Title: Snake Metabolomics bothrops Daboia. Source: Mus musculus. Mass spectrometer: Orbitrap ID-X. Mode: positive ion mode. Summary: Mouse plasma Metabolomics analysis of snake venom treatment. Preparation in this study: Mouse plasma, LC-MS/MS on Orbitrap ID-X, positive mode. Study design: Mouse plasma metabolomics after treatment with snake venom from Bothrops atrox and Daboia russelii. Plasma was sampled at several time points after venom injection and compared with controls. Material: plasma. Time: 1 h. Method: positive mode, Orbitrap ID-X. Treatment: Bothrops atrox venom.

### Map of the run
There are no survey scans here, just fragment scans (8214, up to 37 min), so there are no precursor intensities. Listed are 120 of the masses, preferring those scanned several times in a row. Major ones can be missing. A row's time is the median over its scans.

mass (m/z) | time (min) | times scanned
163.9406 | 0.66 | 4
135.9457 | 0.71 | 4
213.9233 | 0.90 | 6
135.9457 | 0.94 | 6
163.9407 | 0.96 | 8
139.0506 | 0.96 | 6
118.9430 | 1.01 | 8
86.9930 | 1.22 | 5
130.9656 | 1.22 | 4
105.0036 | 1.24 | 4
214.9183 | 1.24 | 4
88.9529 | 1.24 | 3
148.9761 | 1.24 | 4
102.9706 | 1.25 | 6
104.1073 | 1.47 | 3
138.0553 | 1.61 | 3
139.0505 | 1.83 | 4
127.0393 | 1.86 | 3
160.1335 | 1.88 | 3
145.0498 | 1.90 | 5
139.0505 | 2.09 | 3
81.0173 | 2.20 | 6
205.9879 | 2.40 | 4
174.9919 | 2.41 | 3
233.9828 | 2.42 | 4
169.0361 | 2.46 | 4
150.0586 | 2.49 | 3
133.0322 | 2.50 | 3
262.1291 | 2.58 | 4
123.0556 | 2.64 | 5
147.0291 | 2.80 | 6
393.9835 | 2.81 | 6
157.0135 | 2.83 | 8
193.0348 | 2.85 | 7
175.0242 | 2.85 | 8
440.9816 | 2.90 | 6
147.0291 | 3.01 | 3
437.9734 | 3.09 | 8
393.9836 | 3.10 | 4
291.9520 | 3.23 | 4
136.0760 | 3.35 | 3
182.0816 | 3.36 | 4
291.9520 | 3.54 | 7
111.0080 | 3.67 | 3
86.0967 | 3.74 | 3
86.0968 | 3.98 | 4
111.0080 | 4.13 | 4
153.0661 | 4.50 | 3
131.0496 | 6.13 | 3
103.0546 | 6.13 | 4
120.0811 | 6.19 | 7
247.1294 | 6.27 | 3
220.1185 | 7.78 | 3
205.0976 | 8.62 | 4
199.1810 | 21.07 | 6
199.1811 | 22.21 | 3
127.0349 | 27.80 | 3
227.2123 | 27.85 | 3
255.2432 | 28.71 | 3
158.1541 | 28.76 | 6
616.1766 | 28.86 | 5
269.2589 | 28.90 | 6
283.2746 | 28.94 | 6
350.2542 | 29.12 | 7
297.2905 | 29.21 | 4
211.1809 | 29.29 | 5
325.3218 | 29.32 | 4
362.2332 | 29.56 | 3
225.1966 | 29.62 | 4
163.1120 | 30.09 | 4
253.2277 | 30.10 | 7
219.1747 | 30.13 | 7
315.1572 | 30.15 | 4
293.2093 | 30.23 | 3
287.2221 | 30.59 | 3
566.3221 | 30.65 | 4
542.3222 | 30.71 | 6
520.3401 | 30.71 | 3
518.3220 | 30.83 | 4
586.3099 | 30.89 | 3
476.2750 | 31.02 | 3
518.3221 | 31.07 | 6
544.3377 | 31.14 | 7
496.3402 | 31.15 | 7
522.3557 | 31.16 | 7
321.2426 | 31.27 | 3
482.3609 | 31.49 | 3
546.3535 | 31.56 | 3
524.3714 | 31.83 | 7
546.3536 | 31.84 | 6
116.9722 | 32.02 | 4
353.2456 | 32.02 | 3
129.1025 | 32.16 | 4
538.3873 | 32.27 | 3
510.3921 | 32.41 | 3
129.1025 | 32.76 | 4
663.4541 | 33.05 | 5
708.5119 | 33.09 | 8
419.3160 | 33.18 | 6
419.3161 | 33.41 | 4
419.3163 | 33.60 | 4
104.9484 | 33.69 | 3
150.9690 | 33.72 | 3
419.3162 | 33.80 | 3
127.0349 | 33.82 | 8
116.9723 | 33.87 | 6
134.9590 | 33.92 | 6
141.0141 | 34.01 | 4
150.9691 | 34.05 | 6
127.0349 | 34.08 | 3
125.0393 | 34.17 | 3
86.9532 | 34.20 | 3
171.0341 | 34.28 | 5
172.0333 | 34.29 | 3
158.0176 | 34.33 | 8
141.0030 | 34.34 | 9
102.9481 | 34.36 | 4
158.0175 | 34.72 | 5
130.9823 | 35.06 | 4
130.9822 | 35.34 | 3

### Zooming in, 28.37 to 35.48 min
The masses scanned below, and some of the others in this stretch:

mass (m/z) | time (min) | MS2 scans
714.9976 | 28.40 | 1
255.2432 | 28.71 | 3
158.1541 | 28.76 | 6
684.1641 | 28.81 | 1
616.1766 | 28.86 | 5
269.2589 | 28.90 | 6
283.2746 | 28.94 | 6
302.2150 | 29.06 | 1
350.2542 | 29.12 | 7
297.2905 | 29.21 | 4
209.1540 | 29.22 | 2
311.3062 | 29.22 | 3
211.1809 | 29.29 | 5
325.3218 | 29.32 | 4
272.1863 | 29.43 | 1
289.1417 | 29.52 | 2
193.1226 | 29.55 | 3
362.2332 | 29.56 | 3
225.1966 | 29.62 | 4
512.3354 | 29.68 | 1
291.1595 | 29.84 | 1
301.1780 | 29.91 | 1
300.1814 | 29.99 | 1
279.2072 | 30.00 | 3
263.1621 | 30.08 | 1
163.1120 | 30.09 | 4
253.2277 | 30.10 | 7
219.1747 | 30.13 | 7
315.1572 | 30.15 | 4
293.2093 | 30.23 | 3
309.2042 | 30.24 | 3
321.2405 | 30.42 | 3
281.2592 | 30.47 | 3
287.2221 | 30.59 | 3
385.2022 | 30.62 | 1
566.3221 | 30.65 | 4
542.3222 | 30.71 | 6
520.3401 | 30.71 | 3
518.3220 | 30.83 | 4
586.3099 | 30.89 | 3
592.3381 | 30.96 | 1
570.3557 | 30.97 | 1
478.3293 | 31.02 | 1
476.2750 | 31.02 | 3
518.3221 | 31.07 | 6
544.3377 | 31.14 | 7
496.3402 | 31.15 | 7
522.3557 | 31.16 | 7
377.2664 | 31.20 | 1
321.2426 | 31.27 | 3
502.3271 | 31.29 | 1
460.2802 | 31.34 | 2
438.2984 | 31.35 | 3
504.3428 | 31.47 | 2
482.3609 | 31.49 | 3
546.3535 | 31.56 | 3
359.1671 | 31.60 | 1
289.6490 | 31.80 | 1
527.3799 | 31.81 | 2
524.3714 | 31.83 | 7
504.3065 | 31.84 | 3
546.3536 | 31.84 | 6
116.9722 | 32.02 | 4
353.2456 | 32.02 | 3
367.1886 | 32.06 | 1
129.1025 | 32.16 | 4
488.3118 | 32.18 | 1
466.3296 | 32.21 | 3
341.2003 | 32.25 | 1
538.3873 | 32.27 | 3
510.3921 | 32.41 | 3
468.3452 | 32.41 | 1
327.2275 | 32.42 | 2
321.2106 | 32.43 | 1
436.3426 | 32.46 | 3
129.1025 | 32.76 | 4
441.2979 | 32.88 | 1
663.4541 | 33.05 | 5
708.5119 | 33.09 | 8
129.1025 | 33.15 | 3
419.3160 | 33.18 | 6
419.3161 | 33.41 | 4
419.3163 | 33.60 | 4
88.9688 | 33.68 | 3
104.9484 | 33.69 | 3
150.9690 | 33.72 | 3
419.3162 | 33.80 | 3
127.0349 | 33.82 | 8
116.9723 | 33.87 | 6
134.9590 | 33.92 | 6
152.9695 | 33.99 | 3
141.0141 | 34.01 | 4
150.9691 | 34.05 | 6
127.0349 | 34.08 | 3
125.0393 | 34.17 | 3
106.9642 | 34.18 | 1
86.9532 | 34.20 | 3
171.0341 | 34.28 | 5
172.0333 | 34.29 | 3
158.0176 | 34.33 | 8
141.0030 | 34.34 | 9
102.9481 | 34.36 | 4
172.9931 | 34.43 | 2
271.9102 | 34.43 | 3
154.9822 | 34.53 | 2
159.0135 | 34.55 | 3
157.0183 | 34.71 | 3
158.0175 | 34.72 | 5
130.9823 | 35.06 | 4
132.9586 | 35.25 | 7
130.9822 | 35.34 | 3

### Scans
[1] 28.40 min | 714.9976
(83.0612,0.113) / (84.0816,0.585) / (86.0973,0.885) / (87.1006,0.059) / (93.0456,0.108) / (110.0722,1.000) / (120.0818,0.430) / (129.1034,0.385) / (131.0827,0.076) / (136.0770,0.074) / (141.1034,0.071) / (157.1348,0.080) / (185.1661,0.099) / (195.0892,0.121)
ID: Unassigned.

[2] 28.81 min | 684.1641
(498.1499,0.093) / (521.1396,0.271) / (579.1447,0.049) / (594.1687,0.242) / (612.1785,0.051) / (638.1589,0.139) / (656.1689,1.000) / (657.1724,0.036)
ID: Ranked ion formulas (unconfirmed): C22H38NO21S+, score 0.40. Losses from the precursor: CO to 656.1689, CH2O2 to 638.1589.

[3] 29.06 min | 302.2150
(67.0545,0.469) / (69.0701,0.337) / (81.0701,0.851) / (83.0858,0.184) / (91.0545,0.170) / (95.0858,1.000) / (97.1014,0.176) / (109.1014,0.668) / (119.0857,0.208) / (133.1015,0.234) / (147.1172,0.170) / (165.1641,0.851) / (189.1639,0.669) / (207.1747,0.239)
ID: Ion formula probably C16H32NO2S+.
Peak formulas, by exact mass:
  67.0545 = C5H7+
  69.0701 = C5H9+
  81.0701 = C6H9+
  83.0858 = C6H11+
  91.0545 = C7H7+
  95.0858 = C7H11+
  97.1014 = C7H13+
  109.1014 = C8H13+
  119.0857 = C9H11+
  133.1015 = C10H13+
  147.1172 = C11H15+
  165.1641 = C12H21+
  189.1639 = C14H21+
  207.1747 = C14H23O+

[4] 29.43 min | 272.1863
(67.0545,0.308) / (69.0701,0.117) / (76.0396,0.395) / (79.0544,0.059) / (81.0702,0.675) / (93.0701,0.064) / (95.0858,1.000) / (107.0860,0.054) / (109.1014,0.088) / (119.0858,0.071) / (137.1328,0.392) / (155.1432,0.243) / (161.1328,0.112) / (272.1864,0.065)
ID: Tentatively the lipid FA 12:1;O amide of glycine (C14H25NO4, [M+H]+).
Peak formulas, by exact mass:
  67.0545 = C5H7+
  69.0701 = C5H9+
  76.0396 = C2H6NO2+
  79.0544 = C6H7+
  81.0702 = C6H9+
  93.0701 = C7H9+
  95.0858 = C7H11+
  107.0860 = C8H11+
  109.1014 = C8H13+
  119.0858 = C9H11+
  137.1328 = C10H17+
  155.1432 = C10H19O+
  161.1328 = C12H17+
  272.1864 = C14H26NO4+ (precursor)

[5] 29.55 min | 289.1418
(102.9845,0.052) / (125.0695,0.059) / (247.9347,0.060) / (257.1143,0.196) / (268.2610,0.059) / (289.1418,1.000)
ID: Ion formula probably C15H22NaO4+.

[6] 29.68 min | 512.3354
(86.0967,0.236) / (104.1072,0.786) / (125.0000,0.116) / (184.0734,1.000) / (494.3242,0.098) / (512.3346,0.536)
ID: Tentatively the lipid LPC 16:0;O (C24H50NO8P, [M+H]+).
Peak formulas, by exact mass:
  86.0967 = C5H12N+
  104.1072 = C5H14NO+
  125.0000 = C2H6O4P+
  184.0734 = C5H15NO4P+
  494.3242 = C24H49NO7P+ (loss of H2O)
  512.3346 = C24H51NO8P+ (precursor)

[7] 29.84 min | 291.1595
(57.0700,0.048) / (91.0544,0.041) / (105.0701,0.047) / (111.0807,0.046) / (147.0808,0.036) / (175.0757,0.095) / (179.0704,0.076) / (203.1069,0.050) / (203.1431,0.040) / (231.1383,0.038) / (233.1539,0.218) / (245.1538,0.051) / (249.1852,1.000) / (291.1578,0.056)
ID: Composition C17H23O4+; not identified further. Much of the strong signal is not assigned to this ion.

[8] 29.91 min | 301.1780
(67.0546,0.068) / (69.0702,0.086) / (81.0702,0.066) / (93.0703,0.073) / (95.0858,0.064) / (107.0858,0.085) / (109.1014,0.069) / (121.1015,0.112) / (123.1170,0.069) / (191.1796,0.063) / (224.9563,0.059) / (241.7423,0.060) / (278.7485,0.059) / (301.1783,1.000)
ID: Ion formula probably C17H26NaO3+.
Peak formulas, by exact mass:
  67.0546 = C5H7+
  69.0702 = C5H9+
  81.0702 = C6H9+
  93.0703 = C7H9+
  95.0858 = C7H11+
  107.0858 = C8H11+
  109.1014 = C8H13+
  121.1015 = C9H13+
  123.1170 = C9H15+
  191.1796 = C14H23+
  301.1783 = C17H26NaO3+ (precursor)

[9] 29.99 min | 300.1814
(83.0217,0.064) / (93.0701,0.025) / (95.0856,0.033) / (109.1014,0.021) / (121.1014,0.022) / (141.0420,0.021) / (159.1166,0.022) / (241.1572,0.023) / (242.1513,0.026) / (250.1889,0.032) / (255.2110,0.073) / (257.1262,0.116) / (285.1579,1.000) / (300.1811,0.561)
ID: Ion formula probably C15H26NO5+. The call may need more than this one scan.
Peak formulas, by exact mass:
  257.1262 = C12H19NO5+•
  285.1579 = C14H23NO5+•
  300.1811 = C15H26NO5+ (precursor)

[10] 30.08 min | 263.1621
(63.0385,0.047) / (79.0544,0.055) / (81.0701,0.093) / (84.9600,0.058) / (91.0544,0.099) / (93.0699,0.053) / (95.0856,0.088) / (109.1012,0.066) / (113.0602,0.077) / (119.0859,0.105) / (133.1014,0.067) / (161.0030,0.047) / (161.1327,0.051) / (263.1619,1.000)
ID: Ion formula probably C14H24NaO3+. Another ion of the same compound would help confirm this.
Peak formulas, by exact mass:
  79.0544 = C6H7+
  81.0701 = C6H9+
  91.0544 = C7H7+
  93.0699 = C7H9+
  95.0856 = C7H11+
  109.1012 = C8H13+
  113.0602 = C6H9O2+
  119.0859 = C9H11+
  133.1014 = C10H13+
  161.1327 = C12H17+
  263.1619 = C14H24NaO3+ (precursor)

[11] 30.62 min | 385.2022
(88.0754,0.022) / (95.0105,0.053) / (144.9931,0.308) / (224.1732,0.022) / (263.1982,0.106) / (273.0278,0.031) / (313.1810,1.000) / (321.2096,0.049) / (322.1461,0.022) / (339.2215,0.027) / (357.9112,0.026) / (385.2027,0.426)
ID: Ion formula probably C18H34NaO5S+.
Possible structures for C18H34O5S [M+Na]+ (probability):
  CCCCCCCCCCCCOC(=O)CCS(=O)CCC(=O)O (in silico): 13%
  none of these: 87%
Peak formulas, by exact mass:
  95.0105 = C3H4NaO2+
  144.9931 = C3H6NaO3S+
  263.1982 = C15H28NaO2+
  313.1810 = C15H30NaO3S+ (loss of C3H4O2)
  321.2096 = C16H33O4S+ (loss of C2HNaO)
  385.2027 = C18H34NaO5S+ (precursor)

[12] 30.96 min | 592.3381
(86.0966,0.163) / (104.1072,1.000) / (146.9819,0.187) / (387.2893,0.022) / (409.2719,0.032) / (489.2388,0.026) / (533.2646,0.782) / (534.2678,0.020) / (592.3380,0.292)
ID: Tentatively the lipid LPC 22:5 (C30H52NO7P, [M+Na]+).
Peak formulas, by exact mass:
  86.0966 = C5H12N+
  104.1072 = C5H14NO+
  146.9819 = C2H5NaO4P+
  533.2646 = C27H43NaO7P+ (loss of C3H9N)
  592.3380 = C30H52NNaO7P+ (precursor)

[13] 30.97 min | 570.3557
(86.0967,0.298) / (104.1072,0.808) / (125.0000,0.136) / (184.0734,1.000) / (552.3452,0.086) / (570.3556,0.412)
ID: Comes out with scan 12, and the two masses fit one molecule, C30H52NO7P, as [M+Na]+ there and [M+H]+ here. lysophosphatidylcholine; LPC 22:5; C30H52NO7P; [M+H]+.
Peak formulas, by exact mass:
  86.0967 = C5H12N+
  104.1072 = C5H14NO+
  125.0000 = C2H6O4P+
  184.0734 = C5H15NO4P+
  552.3452 = C30H51NO6P+ (loss of H2O)
  570.3556 = C30H53NO7P+ (precursor)

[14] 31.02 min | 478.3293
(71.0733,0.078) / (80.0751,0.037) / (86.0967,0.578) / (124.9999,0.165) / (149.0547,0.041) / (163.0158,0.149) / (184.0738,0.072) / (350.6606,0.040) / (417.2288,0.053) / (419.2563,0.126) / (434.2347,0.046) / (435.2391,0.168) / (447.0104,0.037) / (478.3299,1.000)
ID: Probably LPC 16:0, C24H50NO7P, as [M+H-H2O]+.
Peak formulas, by exact mass:
  86.0967 = C5H12N+
  124.9999 = C2H6O4P+
  163.0158 = C5H8O4P+
  184.0738 = C5H15NO4P+
  419.2563 = C21H40O6P+ (loss of C3H9N)
  478.3299 = C24H49NO6P+ (precursor)

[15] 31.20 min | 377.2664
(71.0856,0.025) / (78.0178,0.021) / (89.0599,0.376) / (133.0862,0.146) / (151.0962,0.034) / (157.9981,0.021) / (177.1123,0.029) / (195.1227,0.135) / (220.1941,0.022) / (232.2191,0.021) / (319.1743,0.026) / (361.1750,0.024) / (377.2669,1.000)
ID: No annotation.

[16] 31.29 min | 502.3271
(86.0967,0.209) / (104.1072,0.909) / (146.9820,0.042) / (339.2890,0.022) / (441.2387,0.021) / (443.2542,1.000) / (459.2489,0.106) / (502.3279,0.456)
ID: Ion C24H50NNaO6P+, likely [M+Na]+ of C24H50NO6P; structure open. Likely class: Glycerophospholipids.
Peak formulas, by exact mass:
  86.0967 = C5H12N+
  104.1072 = C5H14NO+
  146.9820 = C2H5NaO4P+
  443.2542 = C21H41NaO6P+ (loss of C3H9N)
  502.3279 = C24H50NNaO6P+ (precursor)

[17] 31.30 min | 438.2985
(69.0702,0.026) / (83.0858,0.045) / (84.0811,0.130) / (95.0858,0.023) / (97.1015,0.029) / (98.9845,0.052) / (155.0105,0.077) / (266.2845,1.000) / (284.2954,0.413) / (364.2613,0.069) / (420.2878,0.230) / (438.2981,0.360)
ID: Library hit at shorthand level: LPE O-16:1 | C21H44NO6P | [M+H]+.
Peak formulas, by exact mass:
  83.0858 = C6H11+
  84.0811 = C5H10N+
  95.0858 = C7H11+
  97.1015 = C7H13+
  98.9845 = H4O4P+
  155.0105 = C3H8O5P+
  266.2845 = C18H36N+
  284.2954 = C18H38NO+
  364.2613 = C18H39NO4P+ (loss of C3H6O2)
  420.2878 = C21H43NO5P+ (loss of H2O)
  438.2981 = C21H45NO6P+ (precursor)

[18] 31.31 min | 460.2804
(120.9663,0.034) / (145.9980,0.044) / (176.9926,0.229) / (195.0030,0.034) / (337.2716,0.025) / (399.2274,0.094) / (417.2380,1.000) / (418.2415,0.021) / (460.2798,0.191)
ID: Appears at about the same time as scan 17, and together they fit one molecule, C21H44NO6P, as [M+H]+ there and [M+Na]+ here. Tentatively the lipid LPE O-16:1 (C21H44NO6P, [M+Na]+).
Peak formulas, by exact mass:
  145.9980 = C2H6NNaO3P+
  176.9926 = C3H7NaO5P+
  399.2274 = C19H37NaO5P+ (loss of C2H7NO)
  417.2380 = C19H39NaO6P+ (loss of C2H5N)
  460.2798 = C21H44NNaO6P+ (precursor)

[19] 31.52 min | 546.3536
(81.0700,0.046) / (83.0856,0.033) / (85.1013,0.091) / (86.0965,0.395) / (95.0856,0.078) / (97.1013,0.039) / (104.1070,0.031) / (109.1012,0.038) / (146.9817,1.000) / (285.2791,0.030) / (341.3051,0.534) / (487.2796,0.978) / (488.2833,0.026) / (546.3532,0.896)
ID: Ion C26H54NNaO7P+, likely [M+Na]+ of C26H54NO7P; structure open.
Peak formulas, by exact mass:
  81.0700 = C6H9+
  85.1013 = C6H13+
  86.0965 = C5H12N+
  95.0856 = C7H11+
  146.9817 = C2H5NaO4P+
  341.3051 = C21H41O3+
  487.2796 = C23H45NaO7P+ (loss of C3H9N)
  546.3532 = C26H54NNaO7P+ (precursor)

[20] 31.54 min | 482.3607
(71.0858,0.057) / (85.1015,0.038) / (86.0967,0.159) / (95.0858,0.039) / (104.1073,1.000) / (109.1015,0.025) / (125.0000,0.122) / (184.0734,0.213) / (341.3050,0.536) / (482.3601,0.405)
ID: Tentatively the lipid LPC O-16:0 (C24H52NO6P, [M+H]+).
Peak formulas, by exact mass:
  71.0858 = C5H11+
  86.0967 = C5H12N+
  104.1073 = C5H14NO+
  125.0000 = C2H6O4P+
  184.0734 = C5H15NO4P+
  341.3050 = C21H41O3+
  482.3601 = C24H53NO6P+ (precursor)

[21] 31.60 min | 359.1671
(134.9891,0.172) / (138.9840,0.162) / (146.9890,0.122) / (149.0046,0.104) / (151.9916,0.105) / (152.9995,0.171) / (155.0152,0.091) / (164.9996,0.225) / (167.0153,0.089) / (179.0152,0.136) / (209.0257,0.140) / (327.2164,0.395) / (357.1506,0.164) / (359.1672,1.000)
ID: Likely iron adduct ion: FeC18H29N3O+.

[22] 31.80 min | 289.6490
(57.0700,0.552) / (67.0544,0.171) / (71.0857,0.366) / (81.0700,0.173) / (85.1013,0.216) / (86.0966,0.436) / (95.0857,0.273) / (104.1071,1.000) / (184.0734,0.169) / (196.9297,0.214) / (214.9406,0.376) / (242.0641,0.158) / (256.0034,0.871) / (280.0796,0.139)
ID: Unknown.

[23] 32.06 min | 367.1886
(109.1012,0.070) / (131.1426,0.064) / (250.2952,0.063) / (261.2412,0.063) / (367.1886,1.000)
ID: Ion formula probably C21H28NaO4+.
Peak formulas, by exact mass:
  109.1012 = C8H13+
  131.1426 = C8H19O+
  367.1886 = C21H28NaO4+ (precursor)

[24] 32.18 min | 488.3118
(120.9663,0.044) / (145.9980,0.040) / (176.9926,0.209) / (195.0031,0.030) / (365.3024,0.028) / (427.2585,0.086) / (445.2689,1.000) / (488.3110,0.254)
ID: Probably LPE O-18:1, C23H48NO6P, as [M+Na]+.
Peak formulas, by exact mass:
  145.9980 = C2H6NNaO3P+
  176.9926 = C3H7NaO5P+
  427.2585 = C21H41NaO5P+ (loss of C2H7NO)
  445.2689 = C21H43NaO6P+ (loss of C2H5N)
  488.3110 = C23H48NNaO6P+ (precursor)

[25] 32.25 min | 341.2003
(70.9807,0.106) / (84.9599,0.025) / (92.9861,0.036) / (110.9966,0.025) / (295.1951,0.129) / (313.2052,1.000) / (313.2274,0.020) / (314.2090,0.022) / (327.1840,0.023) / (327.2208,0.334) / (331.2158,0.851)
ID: Losses from the precursor: CO to 313.2052, CH2O2 to 295.1951.

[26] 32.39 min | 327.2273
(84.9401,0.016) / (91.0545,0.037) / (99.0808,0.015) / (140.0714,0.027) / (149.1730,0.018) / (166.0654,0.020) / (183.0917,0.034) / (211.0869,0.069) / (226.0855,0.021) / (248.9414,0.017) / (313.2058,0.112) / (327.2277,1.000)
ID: Unassigned.

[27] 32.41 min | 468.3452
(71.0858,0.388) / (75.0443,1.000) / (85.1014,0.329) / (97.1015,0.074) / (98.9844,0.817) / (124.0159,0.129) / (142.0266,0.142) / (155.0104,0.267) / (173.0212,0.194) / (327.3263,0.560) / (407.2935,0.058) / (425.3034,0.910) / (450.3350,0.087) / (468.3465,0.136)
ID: Tentatively the lipid LPE O-18:0 (C23H50NO6P, [M+H]+).
Peak formulas, by exact mass:
  71.0858 = C5H11+
  75.0443 = C3H7O2+
  85.1014 = C6H13+
  97.1015 = C7H13+
  98.9844 = H4O4P+
  124.0159 = C2H7NO3P+
  142.0266 = C2H9NO4P+
  155.0104 = C3H8O5P+
  173.0212 = C3H10O6P+
  327.3263 = C21H43O2+
  407.2935 = C21H44O5P+ (loss of C2H7NO)
  425.3034 = C21H46O6P+ (loss of C2H5N)
  450.3350 = C23H49NO5P+ (loss of H2O)
  468.3465 = C23H51NO6P+ (precursor)

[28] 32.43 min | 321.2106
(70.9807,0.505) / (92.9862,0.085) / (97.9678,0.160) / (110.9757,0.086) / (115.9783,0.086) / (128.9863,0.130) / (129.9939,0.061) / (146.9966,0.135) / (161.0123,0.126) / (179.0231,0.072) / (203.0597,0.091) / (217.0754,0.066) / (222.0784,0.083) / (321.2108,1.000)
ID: Likely calcium adduct ion: CaC18H33O2+.

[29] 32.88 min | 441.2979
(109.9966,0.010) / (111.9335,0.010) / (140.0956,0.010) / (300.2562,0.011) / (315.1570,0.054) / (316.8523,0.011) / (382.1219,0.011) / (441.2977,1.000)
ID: Ion C26H42NaO4+, likely [M+Na]+ of C26H42O4; structure open.

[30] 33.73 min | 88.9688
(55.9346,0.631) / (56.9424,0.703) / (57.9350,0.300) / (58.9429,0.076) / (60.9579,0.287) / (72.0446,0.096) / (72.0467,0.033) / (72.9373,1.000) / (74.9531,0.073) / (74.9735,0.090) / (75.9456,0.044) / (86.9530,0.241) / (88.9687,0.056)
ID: Reads as inorganic or metal-containing ion.

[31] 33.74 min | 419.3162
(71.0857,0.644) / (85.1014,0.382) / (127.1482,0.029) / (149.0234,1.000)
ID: Likely Diisononyl phthalate, CC(C)CCCCCCOC(=O)c1ccccc1C(=O)OCCCCCCC(C)C or a close isomer (C26H42O4, [M+H]+). Likely class: Benzene and substituted derivatives.
Possible structures for C26H42O4 [M+H]+ (probability):
  Diisononyl phthalate, CC(C)CCCCCCOC(=O)c1ccccc1C(=O)OCCCCCCC(C)C: 32%
  Bis(3,5,5-trimethylhexyl) phthalate, CC(CCOC(=O)c1ccccc1C(=O)OCCC(C)CC(C)(C)C)CC(C)(C)C: 9%
  bis(2,4-dimethylheptyl) benzene-1,2-dicarboxylate, CCCC(C)CC(C)COC(=O)c1ccccc1C(=O)OCC(C)CC(C)CCC: 5%
  Dinonyl phthalate, CCCCCCCCCOC(=O)c1ccccc1C(=O)OCCCCCCCCC: 4%
  none of these: 50%
Peak formulas, by exact mass:
  71.0857 = C5H11+
  85.1014 = C6H13+
  149.0234 = C8H5O3+

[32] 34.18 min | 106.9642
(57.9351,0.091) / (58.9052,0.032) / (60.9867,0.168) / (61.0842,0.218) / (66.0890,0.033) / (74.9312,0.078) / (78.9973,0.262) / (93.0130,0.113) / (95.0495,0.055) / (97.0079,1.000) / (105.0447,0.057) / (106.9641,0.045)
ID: No annotation.

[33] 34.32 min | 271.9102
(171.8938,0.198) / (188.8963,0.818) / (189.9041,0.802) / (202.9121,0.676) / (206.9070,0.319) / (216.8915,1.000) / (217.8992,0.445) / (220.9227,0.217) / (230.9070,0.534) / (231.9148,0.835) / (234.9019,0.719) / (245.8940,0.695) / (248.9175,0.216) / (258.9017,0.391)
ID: Reads as inorganic or metal-containing ion.

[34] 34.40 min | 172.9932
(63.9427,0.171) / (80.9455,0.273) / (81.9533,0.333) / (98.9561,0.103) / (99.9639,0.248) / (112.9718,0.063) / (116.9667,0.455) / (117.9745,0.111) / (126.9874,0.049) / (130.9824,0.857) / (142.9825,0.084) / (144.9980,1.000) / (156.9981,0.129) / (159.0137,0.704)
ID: Reads as inorganic or metal-containing ion.

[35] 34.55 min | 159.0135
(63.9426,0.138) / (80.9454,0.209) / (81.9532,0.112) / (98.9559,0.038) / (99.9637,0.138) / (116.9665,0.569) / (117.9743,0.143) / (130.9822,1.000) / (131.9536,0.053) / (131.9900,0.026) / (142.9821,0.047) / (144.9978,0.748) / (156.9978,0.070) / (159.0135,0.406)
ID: Reads as inorganic or metal-containing ion.

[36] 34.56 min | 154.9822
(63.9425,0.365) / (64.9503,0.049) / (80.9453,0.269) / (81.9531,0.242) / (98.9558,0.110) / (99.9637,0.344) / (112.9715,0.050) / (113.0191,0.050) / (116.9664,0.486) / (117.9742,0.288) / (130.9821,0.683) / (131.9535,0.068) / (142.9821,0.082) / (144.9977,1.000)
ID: Reads as inorganic or metal-containing ion.

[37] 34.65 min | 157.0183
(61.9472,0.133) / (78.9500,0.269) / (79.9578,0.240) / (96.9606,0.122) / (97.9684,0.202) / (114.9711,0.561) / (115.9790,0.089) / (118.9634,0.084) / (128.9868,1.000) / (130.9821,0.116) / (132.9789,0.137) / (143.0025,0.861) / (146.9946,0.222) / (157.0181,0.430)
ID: Reads as inorganic or metal-containing ion.

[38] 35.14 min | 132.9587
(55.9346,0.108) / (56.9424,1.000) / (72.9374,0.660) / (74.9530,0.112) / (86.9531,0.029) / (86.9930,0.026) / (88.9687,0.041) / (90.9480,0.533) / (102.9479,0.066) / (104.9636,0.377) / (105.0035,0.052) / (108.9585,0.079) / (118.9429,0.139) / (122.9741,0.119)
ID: Reads as inorganic or metal-containing ion.

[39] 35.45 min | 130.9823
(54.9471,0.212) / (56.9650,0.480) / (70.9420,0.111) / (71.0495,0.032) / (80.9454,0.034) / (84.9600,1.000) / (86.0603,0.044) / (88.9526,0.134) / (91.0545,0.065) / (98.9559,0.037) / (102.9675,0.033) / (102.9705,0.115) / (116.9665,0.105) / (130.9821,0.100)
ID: Reads as inorganic or metal-containing ion.

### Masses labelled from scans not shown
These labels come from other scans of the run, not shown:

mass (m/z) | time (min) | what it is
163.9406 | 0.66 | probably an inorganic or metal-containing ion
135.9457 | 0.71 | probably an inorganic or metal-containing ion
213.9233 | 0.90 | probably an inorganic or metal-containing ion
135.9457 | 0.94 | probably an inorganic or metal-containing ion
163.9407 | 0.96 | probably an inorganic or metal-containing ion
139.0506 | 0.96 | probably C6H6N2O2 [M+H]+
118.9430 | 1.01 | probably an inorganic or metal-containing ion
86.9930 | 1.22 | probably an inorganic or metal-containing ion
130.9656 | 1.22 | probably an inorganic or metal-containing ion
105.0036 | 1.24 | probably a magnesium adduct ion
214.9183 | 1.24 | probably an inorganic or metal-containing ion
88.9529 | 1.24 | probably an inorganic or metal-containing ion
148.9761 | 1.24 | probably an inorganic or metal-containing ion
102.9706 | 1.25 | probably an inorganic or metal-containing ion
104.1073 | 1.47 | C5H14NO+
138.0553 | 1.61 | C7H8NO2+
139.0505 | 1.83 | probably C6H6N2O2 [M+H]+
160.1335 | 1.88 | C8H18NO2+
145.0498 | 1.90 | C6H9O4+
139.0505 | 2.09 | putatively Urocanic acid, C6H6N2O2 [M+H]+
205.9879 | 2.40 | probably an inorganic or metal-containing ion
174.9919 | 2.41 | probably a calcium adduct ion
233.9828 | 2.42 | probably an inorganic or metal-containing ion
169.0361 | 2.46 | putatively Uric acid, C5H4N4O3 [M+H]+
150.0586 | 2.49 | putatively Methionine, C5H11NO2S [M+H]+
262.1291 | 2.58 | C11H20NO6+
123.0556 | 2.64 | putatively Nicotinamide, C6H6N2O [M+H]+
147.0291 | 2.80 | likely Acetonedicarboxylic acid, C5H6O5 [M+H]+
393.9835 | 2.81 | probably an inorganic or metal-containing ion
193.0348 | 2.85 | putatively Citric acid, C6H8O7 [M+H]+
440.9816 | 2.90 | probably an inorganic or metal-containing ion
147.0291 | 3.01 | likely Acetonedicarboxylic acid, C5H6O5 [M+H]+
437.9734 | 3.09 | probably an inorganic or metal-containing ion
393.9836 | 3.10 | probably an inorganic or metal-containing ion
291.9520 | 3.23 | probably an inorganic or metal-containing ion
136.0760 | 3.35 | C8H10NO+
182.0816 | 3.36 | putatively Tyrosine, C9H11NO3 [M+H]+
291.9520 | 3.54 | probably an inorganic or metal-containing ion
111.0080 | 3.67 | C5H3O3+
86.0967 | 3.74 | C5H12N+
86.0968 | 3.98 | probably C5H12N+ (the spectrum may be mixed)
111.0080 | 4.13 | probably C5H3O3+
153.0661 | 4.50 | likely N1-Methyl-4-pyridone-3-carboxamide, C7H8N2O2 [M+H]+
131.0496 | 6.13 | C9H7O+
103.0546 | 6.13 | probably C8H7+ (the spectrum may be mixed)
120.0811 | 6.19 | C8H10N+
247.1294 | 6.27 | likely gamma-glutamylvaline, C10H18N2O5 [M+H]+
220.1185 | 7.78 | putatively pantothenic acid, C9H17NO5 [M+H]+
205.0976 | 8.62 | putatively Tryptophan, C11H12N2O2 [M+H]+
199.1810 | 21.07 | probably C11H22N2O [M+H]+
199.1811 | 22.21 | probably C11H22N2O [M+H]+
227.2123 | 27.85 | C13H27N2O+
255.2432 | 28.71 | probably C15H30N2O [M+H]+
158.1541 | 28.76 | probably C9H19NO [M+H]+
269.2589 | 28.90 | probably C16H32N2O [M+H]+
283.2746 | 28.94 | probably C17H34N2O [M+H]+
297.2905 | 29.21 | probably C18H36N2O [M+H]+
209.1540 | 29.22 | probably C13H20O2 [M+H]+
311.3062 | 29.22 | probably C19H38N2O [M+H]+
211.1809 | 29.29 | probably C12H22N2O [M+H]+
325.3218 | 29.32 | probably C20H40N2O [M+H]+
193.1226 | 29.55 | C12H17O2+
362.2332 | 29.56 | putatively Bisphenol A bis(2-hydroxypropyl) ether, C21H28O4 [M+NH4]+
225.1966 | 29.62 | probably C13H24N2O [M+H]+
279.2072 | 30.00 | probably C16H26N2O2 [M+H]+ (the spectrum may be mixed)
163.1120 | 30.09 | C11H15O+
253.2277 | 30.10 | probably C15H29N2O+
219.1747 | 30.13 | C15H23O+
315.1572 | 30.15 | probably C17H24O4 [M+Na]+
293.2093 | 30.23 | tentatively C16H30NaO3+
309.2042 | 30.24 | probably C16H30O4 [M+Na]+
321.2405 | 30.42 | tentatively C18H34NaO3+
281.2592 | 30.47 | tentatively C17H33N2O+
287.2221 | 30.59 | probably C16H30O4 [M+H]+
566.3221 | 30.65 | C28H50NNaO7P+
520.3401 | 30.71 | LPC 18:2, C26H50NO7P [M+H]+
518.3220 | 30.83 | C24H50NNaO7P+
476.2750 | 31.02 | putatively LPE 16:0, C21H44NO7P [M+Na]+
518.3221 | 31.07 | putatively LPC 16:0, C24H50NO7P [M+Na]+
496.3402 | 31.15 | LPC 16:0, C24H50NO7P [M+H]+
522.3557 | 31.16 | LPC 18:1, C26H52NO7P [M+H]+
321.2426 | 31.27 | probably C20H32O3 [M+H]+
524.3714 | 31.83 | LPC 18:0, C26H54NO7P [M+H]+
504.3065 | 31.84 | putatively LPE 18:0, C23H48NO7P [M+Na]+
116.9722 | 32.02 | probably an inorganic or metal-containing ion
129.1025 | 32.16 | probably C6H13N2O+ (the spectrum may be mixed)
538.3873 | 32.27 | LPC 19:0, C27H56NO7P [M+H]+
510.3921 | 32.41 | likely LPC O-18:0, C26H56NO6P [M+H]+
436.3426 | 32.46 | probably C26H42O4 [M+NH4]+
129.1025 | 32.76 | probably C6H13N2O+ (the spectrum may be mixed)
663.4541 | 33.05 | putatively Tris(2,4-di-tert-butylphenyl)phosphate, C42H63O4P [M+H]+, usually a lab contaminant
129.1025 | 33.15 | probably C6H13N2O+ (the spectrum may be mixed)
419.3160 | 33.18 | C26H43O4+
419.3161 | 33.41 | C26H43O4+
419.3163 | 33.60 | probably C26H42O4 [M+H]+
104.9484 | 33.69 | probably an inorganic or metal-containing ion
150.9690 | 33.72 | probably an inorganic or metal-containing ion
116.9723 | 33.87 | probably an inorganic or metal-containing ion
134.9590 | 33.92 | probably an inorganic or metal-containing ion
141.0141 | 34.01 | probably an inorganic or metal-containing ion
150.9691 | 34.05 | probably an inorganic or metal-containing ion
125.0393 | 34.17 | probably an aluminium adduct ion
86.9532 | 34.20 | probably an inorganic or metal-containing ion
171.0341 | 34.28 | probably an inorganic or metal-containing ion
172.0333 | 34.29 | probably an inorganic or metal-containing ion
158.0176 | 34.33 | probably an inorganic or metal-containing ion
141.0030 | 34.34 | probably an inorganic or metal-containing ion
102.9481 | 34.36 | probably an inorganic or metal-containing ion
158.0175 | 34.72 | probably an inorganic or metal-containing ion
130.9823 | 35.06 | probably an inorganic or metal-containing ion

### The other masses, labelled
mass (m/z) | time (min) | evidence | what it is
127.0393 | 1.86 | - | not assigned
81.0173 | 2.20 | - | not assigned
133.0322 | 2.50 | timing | probably [M+H-NH3]+ of the molecule that gives 150.0586 (putatively Methionine)
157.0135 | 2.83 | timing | probably [M+H-2H2O]+ of the molecule that gives 193.0348 (putatively Citric acid)
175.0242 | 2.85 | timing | probably [M+H-H2O]+ of the molecule that gives 193.0348 (putatively Citric acid)
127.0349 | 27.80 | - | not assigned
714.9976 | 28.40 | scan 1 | not assigned
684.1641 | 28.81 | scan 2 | not assigned
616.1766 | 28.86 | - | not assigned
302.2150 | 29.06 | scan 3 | tentatively C16H32NO2S+
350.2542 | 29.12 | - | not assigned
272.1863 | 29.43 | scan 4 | tentatively FA 12:1;O amide of glycine, C14H25NO4 [M+H]+
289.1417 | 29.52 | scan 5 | tentatively C15H22NaO4+
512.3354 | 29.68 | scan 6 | tentatively LPC 16:0;O, C24H50NO8P [M+H]+
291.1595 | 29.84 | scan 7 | probably C17H23O4+ (the spectrum may be mixed)
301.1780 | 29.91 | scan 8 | tentatively C17H26NaO3+
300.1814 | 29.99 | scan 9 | tentatively C15H26NO5+
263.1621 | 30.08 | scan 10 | tentatively C14H24NaO3+
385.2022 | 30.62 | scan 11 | tentatively C18H34NaO5S+
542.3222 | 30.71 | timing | probably [M+Na]+ of the molecule that gives 520.3401 (LPC 18:2)
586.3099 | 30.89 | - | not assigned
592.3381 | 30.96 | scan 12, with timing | probably [M+Na]+ of the molecule that gives 570.3557 (LPC 22:5)
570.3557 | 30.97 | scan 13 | LPC 22:5, C30H52NO7P [M+H]+
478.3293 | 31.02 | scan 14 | likely LPC 16:0, C24H50NO7P [M+H-H2O]+
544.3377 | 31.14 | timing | probably [M+Na]+ of the molecule that gives 522.3557 (LPC 18:1)
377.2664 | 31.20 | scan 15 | not assigned
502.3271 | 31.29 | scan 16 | probably C24H50NO6P [M+Na]+
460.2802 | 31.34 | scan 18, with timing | probably [M+Na]+ of the molecule that gives 438.2984 (putatively LPE O-16:1)
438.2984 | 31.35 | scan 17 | putatively LPE O-16:1, C21H44NO6P [M+H]+
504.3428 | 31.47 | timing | probably [M+Na]+ of the molecule that gives 482.3609 (tentatively LPC O-16:0)
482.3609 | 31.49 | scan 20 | tentatively LPC O-16:0, C24H52NO6P [M+H]+
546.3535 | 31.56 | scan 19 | probably C26H54NO7P [M+Na]+
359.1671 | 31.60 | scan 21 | probably an iron adduct ion
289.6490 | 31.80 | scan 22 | not assigned
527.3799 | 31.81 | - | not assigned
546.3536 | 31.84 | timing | probably [M+Na]+ of the molecule that gives 524.3714 (LPC 18:0)
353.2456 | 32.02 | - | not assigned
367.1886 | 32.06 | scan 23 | tentatively C21H28NaO4+
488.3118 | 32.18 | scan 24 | likely LPE O-18:1, C23H48NO6P [M+Na]+
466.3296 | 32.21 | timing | probably [M+H]+ of the molecule that gives 488.3118 (likely LPE O-18:1)
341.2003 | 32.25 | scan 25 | not assigned
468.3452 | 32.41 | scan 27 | tentatively LPE O-18:0, C23H50NO6P [M+H]+
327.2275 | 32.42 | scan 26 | not assigned
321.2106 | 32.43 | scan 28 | probably a calcium adduct ion
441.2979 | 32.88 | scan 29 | probably C26H42O4 [M+Na]+
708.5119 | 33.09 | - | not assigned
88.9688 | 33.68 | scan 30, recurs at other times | probably an inorganic or metal-containing ion (perhaps background, or a peak's tail)
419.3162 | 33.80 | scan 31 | likely Diisononyl phthalate or an isomer, C26H42O4 [M+H]+, usually a lab contaminant
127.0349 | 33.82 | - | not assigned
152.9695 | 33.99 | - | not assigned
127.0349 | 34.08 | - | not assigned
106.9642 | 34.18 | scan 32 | not assigned
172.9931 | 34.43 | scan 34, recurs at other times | probably an inorganic or metal-containing ion (perhaps background, or a peak's tail)
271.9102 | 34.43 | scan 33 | probably an inorganic or metal-containing ion
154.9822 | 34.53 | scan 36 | probably an inorganic or metal-containing ion
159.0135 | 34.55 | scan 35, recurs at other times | probably an inorganic or metal-containing ion (perhaps background, or a peak's tail)
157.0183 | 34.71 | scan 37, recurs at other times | probably an inorganic or metal-containing ion (perhaps background, or a peak's tail)
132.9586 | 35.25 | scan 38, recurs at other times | probably an inorganic or metal-containing ion (perhaps background, or a peak's tail)
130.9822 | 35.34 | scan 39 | probably an inorganic or metal-containing ion

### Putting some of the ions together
- At 2.49 min, 2 masses probably come from one molecule, putatively Methionine (C5H11NO2S): 150.0586 [M+H]+ and 133.0322 [M+H-NH3]+.
- At 2.85 min, 3 masses probably come from one molecule, putatively Citric acid (C6H8O7): 193.0348 [M+H]+, 175.0242 [M+H-H2O]+ and 157.0135 [M+H-2H2O]+.
- At 30.71 min, 2 masses probably come from one molecule, LPC 18:2 (C26H50NO7P): 520.3401 [M+H]+ and 542.3222 [M+Na]+.
- At 30.97 min, 2 masses probably come from one molecule, LPC 22:5 (C30H52NO7P): 570.3557 [M+H]+ and 592.3381 [M+Na]+.
- At 31.16 min, 2 masses probably come from one molecule, LPC 18:1 (C26H52NO7P): 522.3557 [M+H]+ and 544.3377 [M+Na]+.
- At 31.35 min, 2 masses probably come from one molecule, putatively LPE O-16:1 (C21H44NO6P): 438.2984 [M+H]+ and 460.2802 [M+Na]+.
- At 31.49 min, 2 masses probably come from one molecule, tentatively LPC O-16:0 (C24H52NO6P): 482.3609 [M+H]+ and 504.3428 [M+Na]+.
- At 31.83 min, 2 masses probably come from one molecule, LPC 18:0 (C26H54NO7P): 524.3714 [M+H]+ and 546.3536 [M+Na]+.
- At 32.18 min, 2 masses probably come from one molecule, likely LPE O-18:1 (C23H48NO6P): 488.3118 [M+Na]+ and 466.3296 [M+H]+.